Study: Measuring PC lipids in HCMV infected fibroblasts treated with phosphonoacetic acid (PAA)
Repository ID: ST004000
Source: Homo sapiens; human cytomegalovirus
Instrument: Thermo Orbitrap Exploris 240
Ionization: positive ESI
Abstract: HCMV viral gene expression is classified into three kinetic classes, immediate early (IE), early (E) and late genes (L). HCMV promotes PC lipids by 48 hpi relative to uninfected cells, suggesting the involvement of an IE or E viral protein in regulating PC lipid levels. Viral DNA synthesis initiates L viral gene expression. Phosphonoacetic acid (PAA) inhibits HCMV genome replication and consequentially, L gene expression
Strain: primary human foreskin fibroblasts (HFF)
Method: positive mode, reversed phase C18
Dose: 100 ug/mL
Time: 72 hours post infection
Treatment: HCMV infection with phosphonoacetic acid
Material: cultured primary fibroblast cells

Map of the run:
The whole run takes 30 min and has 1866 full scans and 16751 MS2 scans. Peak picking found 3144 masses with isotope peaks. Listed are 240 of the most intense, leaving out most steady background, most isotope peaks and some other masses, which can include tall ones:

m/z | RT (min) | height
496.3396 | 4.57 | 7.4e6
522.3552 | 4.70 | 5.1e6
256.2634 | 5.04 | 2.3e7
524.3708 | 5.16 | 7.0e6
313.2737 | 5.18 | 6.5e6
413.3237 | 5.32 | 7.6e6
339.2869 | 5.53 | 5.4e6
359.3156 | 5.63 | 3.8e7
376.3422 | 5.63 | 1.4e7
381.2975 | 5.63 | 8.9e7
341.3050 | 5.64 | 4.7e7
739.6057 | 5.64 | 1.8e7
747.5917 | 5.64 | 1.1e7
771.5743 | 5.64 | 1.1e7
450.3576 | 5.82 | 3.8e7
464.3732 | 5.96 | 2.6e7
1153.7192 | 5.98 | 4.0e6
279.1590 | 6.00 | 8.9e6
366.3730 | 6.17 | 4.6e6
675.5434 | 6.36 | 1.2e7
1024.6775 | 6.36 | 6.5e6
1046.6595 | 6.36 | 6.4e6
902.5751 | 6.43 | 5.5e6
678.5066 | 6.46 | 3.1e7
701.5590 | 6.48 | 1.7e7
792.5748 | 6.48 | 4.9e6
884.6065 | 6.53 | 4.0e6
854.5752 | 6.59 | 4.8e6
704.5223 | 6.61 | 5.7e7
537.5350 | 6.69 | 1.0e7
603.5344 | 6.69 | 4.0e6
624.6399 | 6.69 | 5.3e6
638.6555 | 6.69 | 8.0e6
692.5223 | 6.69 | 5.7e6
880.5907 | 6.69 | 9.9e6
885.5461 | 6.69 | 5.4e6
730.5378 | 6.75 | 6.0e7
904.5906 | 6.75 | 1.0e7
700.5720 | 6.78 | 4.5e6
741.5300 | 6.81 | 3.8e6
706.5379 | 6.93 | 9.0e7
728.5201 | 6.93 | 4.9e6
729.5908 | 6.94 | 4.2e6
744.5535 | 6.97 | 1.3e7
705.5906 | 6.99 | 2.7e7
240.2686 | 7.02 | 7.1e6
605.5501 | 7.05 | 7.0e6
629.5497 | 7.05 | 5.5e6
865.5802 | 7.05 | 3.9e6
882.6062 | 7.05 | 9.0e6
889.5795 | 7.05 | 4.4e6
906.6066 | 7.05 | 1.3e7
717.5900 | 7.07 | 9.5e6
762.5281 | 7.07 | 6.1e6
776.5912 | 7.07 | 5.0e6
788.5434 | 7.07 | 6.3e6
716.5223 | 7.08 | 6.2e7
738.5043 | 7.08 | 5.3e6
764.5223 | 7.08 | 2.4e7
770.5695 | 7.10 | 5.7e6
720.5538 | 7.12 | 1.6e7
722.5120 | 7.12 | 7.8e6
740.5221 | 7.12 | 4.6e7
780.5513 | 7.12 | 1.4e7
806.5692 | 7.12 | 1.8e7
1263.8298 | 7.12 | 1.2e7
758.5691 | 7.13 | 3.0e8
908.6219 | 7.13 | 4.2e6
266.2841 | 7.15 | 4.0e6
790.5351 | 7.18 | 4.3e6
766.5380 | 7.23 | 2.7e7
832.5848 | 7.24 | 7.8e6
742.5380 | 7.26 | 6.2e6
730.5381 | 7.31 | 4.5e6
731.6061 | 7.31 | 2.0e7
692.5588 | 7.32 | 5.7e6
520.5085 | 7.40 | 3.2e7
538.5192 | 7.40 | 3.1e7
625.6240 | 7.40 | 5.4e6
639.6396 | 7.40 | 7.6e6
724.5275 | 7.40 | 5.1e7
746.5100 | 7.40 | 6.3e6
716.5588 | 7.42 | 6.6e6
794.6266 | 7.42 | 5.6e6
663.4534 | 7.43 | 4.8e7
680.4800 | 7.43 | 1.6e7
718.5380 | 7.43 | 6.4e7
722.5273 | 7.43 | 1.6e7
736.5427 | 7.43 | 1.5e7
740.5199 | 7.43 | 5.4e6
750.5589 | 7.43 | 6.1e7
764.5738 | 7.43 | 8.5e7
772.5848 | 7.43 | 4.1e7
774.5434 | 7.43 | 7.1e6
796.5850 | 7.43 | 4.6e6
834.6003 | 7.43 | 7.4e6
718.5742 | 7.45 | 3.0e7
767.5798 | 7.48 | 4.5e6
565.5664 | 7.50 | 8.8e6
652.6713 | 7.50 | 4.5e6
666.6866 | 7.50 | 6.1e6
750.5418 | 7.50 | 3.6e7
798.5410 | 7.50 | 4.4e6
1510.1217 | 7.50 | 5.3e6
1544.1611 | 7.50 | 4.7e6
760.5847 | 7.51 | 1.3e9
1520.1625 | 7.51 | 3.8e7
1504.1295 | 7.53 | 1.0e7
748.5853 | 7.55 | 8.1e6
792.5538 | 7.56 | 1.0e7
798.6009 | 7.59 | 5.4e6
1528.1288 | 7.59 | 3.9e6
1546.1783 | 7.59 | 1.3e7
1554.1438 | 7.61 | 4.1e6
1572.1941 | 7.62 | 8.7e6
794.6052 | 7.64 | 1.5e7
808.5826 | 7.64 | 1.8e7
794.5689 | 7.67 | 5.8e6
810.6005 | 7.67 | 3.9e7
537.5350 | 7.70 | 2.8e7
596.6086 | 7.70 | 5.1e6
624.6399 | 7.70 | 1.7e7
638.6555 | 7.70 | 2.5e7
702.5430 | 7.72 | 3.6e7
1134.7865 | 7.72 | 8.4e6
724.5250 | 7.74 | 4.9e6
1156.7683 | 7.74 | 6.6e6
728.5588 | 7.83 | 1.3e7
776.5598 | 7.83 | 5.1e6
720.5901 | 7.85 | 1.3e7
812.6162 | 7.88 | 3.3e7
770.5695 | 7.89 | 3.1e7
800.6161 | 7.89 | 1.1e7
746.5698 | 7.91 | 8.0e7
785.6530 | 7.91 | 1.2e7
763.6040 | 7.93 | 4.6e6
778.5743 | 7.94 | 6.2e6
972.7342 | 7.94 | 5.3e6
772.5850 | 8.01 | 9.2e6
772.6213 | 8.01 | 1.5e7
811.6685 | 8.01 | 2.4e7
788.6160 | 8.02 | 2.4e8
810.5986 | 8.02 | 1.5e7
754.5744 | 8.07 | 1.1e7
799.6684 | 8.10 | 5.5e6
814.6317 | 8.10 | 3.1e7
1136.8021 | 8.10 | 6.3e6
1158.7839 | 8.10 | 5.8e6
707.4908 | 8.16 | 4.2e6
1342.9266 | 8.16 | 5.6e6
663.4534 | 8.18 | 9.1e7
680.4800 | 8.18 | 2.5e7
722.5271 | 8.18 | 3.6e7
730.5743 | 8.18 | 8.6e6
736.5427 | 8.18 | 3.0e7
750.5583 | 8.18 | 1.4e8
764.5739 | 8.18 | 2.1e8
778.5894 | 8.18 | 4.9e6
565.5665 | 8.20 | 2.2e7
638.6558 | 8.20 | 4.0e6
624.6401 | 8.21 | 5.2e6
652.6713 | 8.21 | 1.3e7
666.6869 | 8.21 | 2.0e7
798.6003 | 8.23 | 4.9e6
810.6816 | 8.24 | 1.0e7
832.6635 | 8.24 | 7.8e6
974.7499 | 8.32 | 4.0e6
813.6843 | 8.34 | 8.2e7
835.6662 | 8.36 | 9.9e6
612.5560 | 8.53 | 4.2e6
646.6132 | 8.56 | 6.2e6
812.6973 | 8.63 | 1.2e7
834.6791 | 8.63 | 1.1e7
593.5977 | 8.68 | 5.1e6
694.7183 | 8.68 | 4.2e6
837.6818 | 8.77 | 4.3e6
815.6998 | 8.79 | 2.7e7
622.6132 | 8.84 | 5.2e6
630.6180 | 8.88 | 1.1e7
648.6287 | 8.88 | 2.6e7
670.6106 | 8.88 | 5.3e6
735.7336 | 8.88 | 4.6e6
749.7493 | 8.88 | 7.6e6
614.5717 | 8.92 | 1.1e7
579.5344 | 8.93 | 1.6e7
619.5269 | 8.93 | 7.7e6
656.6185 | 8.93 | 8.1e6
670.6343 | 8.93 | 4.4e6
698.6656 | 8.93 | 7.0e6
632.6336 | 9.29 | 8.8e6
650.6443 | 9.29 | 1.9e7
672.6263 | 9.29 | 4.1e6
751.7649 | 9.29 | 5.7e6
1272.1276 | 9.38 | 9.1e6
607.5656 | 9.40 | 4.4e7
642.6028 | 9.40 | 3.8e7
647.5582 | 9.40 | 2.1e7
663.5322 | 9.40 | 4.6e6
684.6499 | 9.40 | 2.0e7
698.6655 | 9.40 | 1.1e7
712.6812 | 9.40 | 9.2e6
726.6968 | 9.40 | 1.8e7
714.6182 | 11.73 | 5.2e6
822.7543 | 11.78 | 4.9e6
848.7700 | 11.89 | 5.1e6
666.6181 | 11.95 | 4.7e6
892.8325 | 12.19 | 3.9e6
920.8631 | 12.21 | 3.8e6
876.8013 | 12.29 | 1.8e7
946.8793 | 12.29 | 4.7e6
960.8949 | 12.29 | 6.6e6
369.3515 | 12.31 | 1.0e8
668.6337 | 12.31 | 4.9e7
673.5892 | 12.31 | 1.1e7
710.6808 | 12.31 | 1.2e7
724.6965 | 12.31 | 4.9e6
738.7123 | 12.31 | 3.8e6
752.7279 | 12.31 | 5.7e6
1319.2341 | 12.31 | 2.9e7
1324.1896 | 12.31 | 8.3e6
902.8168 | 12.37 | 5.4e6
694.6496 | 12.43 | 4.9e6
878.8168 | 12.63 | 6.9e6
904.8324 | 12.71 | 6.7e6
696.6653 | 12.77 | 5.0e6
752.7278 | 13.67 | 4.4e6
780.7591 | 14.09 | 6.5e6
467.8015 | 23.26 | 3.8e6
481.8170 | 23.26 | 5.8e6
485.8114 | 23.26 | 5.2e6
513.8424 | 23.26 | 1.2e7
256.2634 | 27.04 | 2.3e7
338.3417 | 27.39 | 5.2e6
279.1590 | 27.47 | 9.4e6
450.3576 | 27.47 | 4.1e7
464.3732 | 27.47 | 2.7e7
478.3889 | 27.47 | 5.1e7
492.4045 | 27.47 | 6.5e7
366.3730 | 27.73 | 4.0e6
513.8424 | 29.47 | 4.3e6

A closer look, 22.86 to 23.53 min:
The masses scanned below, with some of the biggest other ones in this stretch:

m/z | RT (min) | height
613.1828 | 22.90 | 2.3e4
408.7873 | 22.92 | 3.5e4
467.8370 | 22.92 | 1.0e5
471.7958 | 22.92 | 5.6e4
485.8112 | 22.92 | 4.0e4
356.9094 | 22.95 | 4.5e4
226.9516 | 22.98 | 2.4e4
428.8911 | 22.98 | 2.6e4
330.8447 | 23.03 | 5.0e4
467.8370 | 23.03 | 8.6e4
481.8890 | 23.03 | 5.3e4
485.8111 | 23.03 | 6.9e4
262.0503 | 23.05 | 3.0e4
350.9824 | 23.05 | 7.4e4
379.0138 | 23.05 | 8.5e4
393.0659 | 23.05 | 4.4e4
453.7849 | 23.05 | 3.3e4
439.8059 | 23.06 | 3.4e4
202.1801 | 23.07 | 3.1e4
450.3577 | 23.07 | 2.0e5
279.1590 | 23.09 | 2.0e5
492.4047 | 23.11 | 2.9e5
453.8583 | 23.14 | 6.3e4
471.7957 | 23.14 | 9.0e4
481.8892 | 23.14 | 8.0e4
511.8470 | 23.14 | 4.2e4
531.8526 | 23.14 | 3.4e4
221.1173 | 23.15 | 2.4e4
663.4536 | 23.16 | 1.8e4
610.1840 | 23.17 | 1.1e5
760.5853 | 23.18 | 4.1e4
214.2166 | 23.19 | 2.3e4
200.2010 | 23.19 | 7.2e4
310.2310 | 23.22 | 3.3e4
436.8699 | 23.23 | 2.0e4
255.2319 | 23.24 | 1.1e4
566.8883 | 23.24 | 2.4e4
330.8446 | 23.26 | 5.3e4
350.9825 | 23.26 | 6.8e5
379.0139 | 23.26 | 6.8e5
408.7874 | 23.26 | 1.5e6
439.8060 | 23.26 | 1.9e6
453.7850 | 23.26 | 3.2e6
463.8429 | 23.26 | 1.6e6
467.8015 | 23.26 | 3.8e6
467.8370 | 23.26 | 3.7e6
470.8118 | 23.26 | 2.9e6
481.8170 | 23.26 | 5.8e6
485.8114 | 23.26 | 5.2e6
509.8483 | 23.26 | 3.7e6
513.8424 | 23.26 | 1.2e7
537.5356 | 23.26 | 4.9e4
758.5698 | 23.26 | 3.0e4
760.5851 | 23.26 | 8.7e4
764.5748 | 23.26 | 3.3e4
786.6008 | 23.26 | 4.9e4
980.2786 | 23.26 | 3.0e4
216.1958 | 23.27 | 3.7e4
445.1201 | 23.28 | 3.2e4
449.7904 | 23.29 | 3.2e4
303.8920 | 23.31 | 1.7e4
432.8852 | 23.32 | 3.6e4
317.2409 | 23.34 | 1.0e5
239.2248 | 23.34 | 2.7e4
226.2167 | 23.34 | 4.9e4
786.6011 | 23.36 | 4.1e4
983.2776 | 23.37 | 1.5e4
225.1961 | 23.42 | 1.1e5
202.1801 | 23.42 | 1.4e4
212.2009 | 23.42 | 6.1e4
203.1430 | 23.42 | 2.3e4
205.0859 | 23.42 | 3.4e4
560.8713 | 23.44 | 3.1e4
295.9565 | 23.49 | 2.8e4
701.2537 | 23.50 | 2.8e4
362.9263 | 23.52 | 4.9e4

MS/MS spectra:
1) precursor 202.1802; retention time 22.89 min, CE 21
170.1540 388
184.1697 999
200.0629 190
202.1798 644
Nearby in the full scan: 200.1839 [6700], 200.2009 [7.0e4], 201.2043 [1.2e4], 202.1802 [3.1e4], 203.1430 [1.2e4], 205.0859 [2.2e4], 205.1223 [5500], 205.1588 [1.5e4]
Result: Likely formula C11H23NO2 ([M+H]+, ion C11H24NO2+). Confidence 0.89.
Peak formulas, by exact mass: 202.1798 = C11H24NO2+ precursor; 184.1697 = C11H22NO+ (H2O lost); 170.1540 = C10H20NO+ (CH4O lost)
Candidates for C11H23NO2 [M+H]+, with the chance of each: 11-aminoundecanoicacid, NCCCCCCCCCCC(=O)O 0.15; none of these 0.85

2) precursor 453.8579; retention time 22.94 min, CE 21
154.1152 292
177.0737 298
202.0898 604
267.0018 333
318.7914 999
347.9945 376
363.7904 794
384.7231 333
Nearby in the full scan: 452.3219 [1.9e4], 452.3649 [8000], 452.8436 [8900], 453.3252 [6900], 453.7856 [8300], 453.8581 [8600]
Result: Reads as inorganic or metal-containing ion. This scan alone may not settle the call. Confidence 0.78. The spectrum may be mixed.

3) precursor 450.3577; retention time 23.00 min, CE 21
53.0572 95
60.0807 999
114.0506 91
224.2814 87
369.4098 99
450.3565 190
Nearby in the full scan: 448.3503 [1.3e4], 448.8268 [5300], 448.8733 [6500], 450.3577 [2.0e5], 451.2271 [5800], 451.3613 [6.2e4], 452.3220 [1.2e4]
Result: Ion formula probably C27H48NO4+. Confidence 0.52.
Peak formulas, by exact mass: 450.3565 = C27H48NO4+ precursor; 60.0807 = C3H10N+

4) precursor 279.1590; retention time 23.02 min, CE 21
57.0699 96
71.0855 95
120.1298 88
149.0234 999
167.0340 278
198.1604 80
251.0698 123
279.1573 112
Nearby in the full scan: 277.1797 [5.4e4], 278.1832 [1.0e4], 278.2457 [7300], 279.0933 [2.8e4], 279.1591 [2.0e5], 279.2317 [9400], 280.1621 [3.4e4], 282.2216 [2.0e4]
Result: Tentatively MEHP, CCCCC(CC)COC(=O)c1ccccc1C(=O)O (C16H22O4, [M+H]+). Confidence 0.66.
Peak formulas, by exact mass: 279.1573 = C16H23O4+ precursor; 167.0340 = C8H7O4+; 149.0234 = C8H5O3+; 71.0855 = C5H11+; 57.0699 = C4H9+
Candidates for C16H22O4 [M+H]+, with the chance of each: MEHP, CCCCC(CC)COC(=O)c1ccccc1C(=O)O 0.66; Octyl hydrogen phthalate, CCCCCCCCOC(=O)c1ccccc1C(=O)O 0.04; none of these 0.30

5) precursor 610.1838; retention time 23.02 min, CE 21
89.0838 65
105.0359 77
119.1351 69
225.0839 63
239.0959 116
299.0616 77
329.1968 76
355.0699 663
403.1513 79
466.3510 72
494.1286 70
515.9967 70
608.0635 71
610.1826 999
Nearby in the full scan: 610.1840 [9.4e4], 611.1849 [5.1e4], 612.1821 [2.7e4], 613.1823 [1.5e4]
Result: Reads as siloxane background ion. This scan alone may not settle the call. Confidence 0.93.

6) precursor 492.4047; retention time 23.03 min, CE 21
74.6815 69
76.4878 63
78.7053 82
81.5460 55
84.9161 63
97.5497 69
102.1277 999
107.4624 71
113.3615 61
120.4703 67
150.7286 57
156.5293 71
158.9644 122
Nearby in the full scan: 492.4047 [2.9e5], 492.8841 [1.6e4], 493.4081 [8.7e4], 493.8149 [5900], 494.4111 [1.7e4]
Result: Ion formula probably C30H54NO4+. Confidence 0.83.
Peak formulas, by exact mass: 102.1277 = C6H16N+

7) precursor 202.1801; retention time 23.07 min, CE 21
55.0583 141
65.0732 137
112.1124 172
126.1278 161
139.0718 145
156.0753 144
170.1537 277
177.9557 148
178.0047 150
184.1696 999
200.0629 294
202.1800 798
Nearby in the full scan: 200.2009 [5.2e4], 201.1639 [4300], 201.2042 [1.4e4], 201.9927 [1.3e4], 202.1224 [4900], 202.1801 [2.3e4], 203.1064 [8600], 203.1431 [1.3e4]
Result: Ion formula C11H24NO2+; adduct and structure open. This scan alone may not settle the call. Confidence 0.98.
Peak formulas, by exact mass: 202.1800 = C11H24NO2+ precursor; 184.1696 = C11H22NO+ (H2O lost); 170.1537 = C10H20NO+ (CH4O lost); 126.1278 = C8H16N+ (C3H8O2 lost); 112.1124 = C7H14N+ (C4H10O2 lost)

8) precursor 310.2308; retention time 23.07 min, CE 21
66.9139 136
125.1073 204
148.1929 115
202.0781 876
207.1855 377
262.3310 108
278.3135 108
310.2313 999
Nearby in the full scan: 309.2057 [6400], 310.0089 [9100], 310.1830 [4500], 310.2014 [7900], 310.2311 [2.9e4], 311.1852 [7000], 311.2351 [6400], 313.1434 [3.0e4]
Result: Ion formula probably C17H32N3S+. This scan alone may not settle the call.

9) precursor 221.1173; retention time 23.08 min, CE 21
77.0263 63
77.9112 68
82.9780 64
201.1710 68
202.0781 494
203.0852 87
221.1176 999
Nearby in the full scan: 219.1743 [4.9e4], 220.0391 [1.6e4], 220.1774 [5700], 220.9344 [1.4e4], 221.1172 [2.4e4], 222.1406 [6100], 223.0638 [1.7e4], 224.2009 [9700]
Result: Ion formula probably C13H17O3+. May be an in-source fragment.

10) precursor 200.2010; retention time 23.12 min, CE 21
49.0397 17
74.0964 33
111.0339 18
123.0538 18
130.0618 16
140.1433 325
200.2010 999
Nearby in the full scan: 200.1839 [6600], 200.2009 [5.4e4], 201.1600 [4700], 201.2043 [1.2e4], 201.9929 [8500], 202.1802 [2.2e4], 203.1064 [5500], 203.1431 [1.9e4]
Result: Ion formula C12H26NO+; adduct and structure open. Confidence 0.96.
Peak formulas, by exact mass: 200.2010 = C12H26NO+ precursor; 140.1433 = C9H18N+ (C3H8O lost); 74.0964 = C4H12N+

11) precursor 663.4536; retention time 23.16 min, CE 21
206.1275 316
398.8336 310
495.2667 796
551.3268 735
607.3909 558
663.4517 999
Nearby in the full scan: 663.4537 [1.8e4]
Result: Tentatively Tris(2,4-di-tert-butylphenyl)phosphate, CC(C)(C)c1ccc(OP(=O)(Oc2ccc(C(C)(C)C)cc2C(C)(C)C)Oc2ccc(C(C)(C)C)cc2C(C)(C)C)c(C(C)(C)C)c1 (C42H63O4P, [M+H]+). Confidence 0.51.
Peak formulas, by exact mass: 663.4517 = C42H64O4P+ precursor; 607.3909 = C38H56O4P+ (C4H8 lost); 551.3268 = C34H48O4P+; 495.2667 = C30H40O4P+
Candidates for C42H63O4P [M+H]+, with the chance of each: Tris(2,4-di-tert-butylphenyl)phosphate, CC(C)(C)c1ccc(OP(=O)(Oc2ccc(C(C)(C)C)cc2C(C)(C)C)Oc2ccc(C(C)(C)C)cc2C(C)(C)C)c(C(C)(C)C)c1 0.51; none of these 0.49

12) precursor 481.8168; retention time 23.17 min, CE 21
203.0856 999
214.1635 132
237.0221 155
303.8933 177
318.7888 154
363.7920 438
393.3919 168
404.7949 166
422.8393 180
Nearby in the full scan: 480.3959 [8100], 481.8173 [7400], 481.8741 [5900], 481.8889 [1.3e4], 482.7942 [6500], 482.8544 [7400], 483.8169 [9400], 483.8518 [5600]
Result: Reads as inorganic or metal-containing ion. This scan alone may not settle the call. Confidence 0.78. The spectrum may be mixed.

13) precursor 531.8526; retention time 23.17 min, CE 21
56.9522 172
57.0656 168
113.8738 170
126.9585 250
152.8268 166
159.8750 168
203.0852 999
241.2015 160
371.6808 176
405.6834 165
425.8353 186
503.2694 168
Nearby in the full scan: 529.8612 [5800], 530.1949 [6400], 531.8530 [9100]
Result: Reads as inorganic or metal-containing ion. Confidence 0.65.

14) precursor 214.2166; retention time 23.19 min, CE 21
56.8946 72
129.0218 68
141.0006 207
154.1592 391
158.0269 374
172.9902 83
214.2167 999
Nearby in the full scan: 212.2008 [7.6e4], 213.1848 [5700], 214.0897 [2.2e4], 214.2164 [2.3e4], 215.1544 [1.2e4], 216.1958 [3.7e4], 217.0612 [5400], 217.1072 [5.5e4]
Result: Ion formula probably C13H28NO+.

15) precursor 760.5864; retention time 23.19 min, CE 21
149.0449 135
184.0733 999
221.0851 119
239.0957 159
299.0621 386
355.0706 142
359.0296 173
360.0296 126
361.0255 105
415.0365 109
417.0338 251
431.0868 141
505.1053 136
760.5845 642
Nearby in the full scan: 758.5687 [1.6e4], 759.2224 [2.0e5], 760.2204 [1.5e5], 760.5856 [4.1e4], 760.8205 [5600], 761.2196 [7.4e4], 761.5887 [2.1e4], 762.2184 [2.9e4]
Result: Likely formula C42H82NO8P ([M+H]+, ion C42H83NO8P+). The spectrum may be mixed.

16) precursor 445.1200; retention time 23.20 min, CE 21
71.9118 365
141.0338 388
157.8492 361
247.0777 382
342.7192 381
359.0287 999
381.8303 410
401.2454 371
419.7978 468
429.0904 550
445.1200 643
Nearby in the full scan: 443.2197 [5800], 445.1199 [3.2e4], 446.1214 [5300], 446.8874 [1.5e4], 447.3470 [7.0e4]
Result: Reads as siloxane background ion. This scan alone may not settle the call. Confidence 0.93.

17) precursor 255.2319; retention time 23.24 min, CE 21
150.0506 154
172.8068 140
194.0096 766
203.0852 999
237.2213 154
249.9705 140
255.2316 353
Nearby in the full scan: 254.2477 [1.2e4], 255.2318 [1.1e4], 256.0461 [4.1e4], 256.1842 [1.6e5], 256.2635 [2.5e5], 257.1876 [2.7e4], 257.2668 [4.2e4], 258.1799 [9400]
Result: Ion formula probably C16H31O2+. Much of the strong signal is not assigned to this ion.

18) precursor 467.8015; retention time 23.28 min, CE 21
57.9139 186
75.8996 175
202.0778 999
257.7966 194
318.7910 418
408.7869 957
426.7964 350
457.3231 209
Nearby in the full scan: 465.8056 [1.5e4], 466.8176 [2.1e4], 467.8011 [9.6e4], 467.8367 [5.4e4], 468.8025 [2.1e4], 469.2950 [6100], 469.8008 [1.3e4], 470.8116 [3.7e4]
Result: Reads as inorganic or metal-containing ion. Confidence 0.65.

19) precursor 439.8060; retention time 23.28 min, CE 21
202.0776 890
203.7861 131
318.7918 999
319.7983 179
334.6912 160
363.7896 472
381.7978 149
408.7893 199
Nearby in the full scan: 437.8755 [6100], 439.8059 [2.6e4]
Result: Reads as inorganic or metal-containing ion. Confidence 0.80.

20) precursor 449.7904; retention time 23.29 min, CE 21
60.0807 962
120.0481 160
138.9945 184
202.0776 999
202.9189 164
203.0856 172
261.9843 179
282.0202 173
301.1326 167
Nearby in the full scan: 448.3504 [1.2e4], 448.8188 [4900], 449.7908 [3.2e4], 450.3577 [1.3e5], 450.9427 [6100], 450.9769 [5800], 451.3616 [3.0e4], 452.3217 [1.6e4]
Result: Reads as inorganic or metal-containing ion. This scan alone may not settle the call. Confidence 0.78. The spectrum may be mixed.

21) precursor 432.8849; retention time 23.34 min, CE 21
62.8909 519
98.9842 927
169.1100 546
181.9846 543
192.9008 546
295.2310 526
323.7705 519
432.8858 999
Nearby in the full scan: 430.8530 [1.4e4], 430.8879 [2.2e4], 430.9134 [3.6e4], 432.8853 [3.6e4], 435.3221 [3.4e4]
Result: Reads as inorganic or metal-containing ion. Confidence 0.65.

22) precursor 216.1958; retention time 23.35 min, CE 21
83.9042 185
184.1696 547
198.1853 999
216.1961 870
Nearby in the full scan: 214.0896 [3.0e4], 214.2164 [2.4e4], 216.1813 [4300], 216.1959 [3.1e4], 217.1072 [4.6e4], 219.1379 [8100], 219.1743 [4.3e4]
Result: Ion formula C12H26NO2+; adduct and structure open. Confidence 0.99.
Peak formulas, by exact mass: 216.1961 = C12H26NO2+ precursor; 198.1853 = C12H24NO+ (H2O lost); 184.1696 = C11H22NO+ (CH4O lost)

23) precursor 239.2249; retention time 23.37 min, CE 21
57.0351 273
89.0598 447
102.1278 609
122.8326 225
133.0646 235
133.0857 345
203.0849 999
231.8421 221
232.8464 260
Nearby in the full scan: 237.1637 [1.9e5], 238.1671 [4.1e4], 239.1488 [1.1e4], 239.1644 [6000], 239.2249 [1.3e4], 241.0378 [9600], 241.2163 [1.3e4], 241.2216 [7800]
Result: No confident match or formula. The spectrum may be mixed.

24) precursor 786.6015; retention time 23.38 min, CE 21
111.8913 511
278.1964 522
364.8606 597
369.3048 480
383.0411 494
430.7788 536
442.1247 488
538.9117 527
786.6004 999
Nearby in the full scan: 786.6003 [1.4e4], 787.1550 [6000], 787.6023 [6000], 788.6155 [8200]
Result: Ion formula probably C44H85NO8P+. This scan alone may not settle the call. Much of the strong signal is not assigned to this ion.

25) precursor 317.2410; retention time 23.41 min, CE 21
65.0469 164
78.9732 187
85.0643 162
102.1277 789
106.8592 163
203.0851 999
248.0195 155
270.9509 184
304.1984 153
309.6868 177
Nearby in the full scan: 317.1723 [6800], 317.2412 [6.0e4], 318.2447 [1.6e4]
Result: Unknown.

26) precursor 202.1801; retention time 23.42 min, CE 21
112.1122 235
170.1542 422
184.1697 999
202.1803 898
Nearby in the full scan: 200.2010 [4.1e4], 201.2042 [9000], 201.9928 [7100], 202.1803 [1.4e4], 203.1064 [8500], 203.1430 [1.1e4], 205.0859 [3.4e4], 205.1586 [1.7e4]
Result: Likely formula C11H23NO2 ([M+H]+, ion C11H24NO2+). Confidence 0.97.
Peak formulas, by exact mass: 202.1803 = C11H24NO2+ precursor; 184.1697 = C11H22NO+ (H2O lost); 170.1542 = C10H20NO+ (CH4O lost); 112.1122 = C7H14N+ (C4H10O2 lost)
Candidates for C11H23NO2 [M+H]+, with the chance of each: 11-aminoundecanoicacid, NCCCCCCCCCCC(=O)O 0.11; none of these 0.89

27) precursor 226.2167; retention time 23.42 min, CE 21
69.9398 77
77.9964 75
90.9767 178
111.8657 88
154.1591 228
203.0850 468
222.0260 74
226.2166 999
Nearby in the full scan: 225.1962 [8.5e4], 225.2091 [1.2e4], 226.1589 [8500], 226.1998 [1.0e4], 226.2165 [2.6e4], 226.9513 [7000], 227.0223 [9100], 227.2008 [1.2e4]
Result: Ion formula probably C14H28NO+. This scan alone may not settle the call.

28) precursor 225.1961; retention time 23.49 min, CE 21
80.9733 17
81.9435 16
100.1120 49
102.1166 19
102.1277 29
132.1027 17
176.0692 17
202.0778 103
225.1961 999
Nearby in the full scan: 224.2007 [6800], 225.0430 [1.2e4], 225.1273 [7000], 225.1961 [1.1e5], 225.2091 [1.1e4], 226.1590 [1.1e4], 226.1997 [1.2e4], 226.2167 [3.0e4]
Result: Ion formula C13H25N2O+; adduct and structure open. This scan alone may not settle the call.

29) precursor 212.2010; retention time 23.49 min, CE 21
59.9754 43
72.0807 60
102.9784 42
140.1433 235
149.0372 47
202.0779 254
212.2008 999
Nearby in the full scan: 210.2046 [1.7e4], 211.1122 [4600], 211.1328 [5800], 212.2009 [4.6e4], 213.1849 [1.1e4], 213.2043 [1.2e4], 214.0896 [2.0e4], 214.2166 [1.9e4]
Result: Ion formula probably C13H26NO+.

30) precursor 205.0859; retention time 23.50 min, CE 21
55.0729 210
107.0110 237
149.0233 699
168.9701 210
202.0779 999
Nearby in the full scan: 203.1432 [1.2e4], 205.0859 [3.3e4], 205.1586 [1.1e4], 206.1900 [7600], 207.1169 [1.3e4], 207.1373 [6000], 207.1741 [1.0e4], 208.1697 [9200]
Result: Ion formula probably C12H13O3+.

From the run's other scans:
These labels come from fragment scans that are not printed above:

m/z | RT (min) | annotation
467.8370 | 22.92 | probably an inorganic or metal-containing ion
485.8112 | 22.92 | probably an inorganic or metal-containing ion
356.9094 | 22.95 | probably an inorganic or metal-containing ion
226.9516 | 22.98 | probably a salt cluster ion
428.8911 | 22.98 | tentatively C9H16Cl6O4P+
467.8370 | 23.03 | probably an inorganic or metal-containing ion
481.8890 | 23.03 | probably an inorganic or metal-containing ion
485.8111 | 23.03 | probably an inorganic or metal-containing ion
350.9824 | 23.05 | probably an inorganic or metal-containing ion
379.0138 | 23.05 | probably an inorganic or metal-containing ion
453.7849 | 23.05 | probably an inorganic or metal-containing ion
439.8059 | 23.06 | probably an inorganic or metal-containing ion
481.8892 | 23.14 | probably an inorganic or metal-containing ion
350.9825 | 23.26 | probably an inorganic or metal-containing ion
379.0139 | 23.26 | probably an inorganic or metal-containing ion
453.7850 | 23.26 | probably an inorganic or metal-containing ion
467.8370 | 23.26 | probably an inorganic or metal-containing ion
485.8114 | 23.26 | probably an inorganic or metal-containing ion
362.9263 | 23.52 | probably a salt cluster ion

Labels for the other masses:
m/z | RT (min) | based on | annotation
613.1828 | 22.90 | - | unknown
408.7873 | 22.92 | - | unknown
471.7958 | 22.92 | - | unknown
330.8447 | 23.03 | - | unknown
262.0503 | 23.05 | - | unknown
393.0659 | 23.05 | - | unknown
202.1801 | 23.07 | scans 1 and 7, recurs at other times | probably C11H23NO2 [M+H]+ (perhaps background, or a peak's tail)
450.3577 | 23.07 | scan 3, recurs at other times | tentatively C27H48NO4+ (perhaps background, or a peak's tail)
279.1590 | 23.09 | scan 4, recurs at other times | tentatively MEHP, C16H22O4 [M+H]+, usually a lab contaminant (perhaps background, or a peak's tail)
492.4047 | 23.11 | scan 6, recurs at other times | tentatively C30H54NO4+ (perhaps background, or a peak's tail)
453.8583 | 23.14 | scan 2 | probably an inorganic or metal-containing ion
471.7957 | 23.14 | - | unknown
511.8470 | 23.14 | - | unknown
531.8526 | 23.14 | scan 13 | probably an inorganic or metal-containing ion
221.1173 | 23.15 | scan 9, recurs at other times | tentatively C13H17O3+ (perhaps background, or a peak's tail)
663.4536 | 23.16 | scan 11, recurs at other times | tentatively Tris(2,4-di-tert-butylphenyl)phosphate, C42H63O4P [M+H]+, usually a lab contaminant (perhaps background, or a peak's tail)
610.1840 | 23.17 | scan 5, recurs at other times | probably a siloxane background ion (perhaps background, or a peak's tail)
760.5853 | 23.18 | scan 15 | probably C42H82NO8P [M+H]+ (the spectrum may be mixed)
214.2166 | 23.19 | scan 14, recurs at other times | tentatively C13H28NO+ (perhaps background, or a peak's tail)
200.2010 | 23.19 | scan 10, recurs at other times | C12H26NO+ (perhaps background, or a peak's tail)
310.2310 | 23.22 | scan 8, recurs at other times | tentatively C17H32N3S+ (perhaps background, or a peak's tail)
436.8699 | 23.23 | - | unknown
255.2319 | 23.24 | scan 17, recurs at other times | tentatively C16H31O2+ (the spectrum may be mixed) (perhaps background, or a peak's tail)
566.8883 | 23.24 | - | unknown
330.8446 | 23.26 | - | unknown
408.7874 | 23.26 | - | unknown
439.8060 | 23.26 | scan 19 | probably an inorganic or metal-containing ion
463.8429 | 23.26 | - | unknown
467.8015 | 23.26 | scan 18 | probably an inorganic or metal-containing ion
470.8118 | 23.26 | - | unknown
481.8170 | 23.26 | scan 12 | probably an inorganic or metal-containing ion
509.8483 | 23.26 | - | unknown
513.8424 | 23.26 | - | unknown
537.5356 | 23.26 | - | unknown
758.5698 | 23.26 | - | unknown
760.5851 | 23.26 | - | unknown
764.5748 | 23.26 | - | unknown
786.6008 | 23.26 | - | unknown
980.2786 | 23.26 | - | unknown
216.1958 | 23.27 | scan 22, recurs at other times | C12H26NO2+ (perhaps background, or a peak's tail)
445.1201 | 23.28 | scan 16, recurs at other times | probably a siloxane background ion (perhaps background, or a peak's tail)
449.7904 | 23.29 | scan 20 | probably an inorganic or metal-containing ion
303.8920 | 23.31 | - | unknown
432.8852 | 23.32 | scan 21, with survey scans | probably an isotope peak of 430.8882
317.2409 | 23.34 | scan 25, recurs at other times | unknown (perhaps background, or a peak's tail)
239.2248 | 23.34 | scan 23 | unknown
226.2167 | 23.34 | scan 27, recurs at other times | tentatively C14H28NO+ (perhaps background, or a peak's tail)
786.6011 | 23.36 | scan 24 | tentatively C44H85NO8P+ (the spectrum may be mixed)
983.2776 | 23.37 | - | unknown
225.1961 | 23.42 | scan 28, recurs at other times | probably C13H25N2O+ (perhaps background, or a peak's tail)
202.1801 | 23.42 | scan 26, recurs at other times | probably C11H23NO2 [M+H]+ (perhaps background, or a peak's tail)
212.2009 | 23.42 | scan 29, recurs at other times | tentatively C13H26NO+ (perhaps background, or a peak's tail)
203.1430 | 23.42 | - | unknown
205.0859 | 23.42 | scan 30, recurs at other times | tentatively C12H13O3+ (perhaps background, or a peak's tail)
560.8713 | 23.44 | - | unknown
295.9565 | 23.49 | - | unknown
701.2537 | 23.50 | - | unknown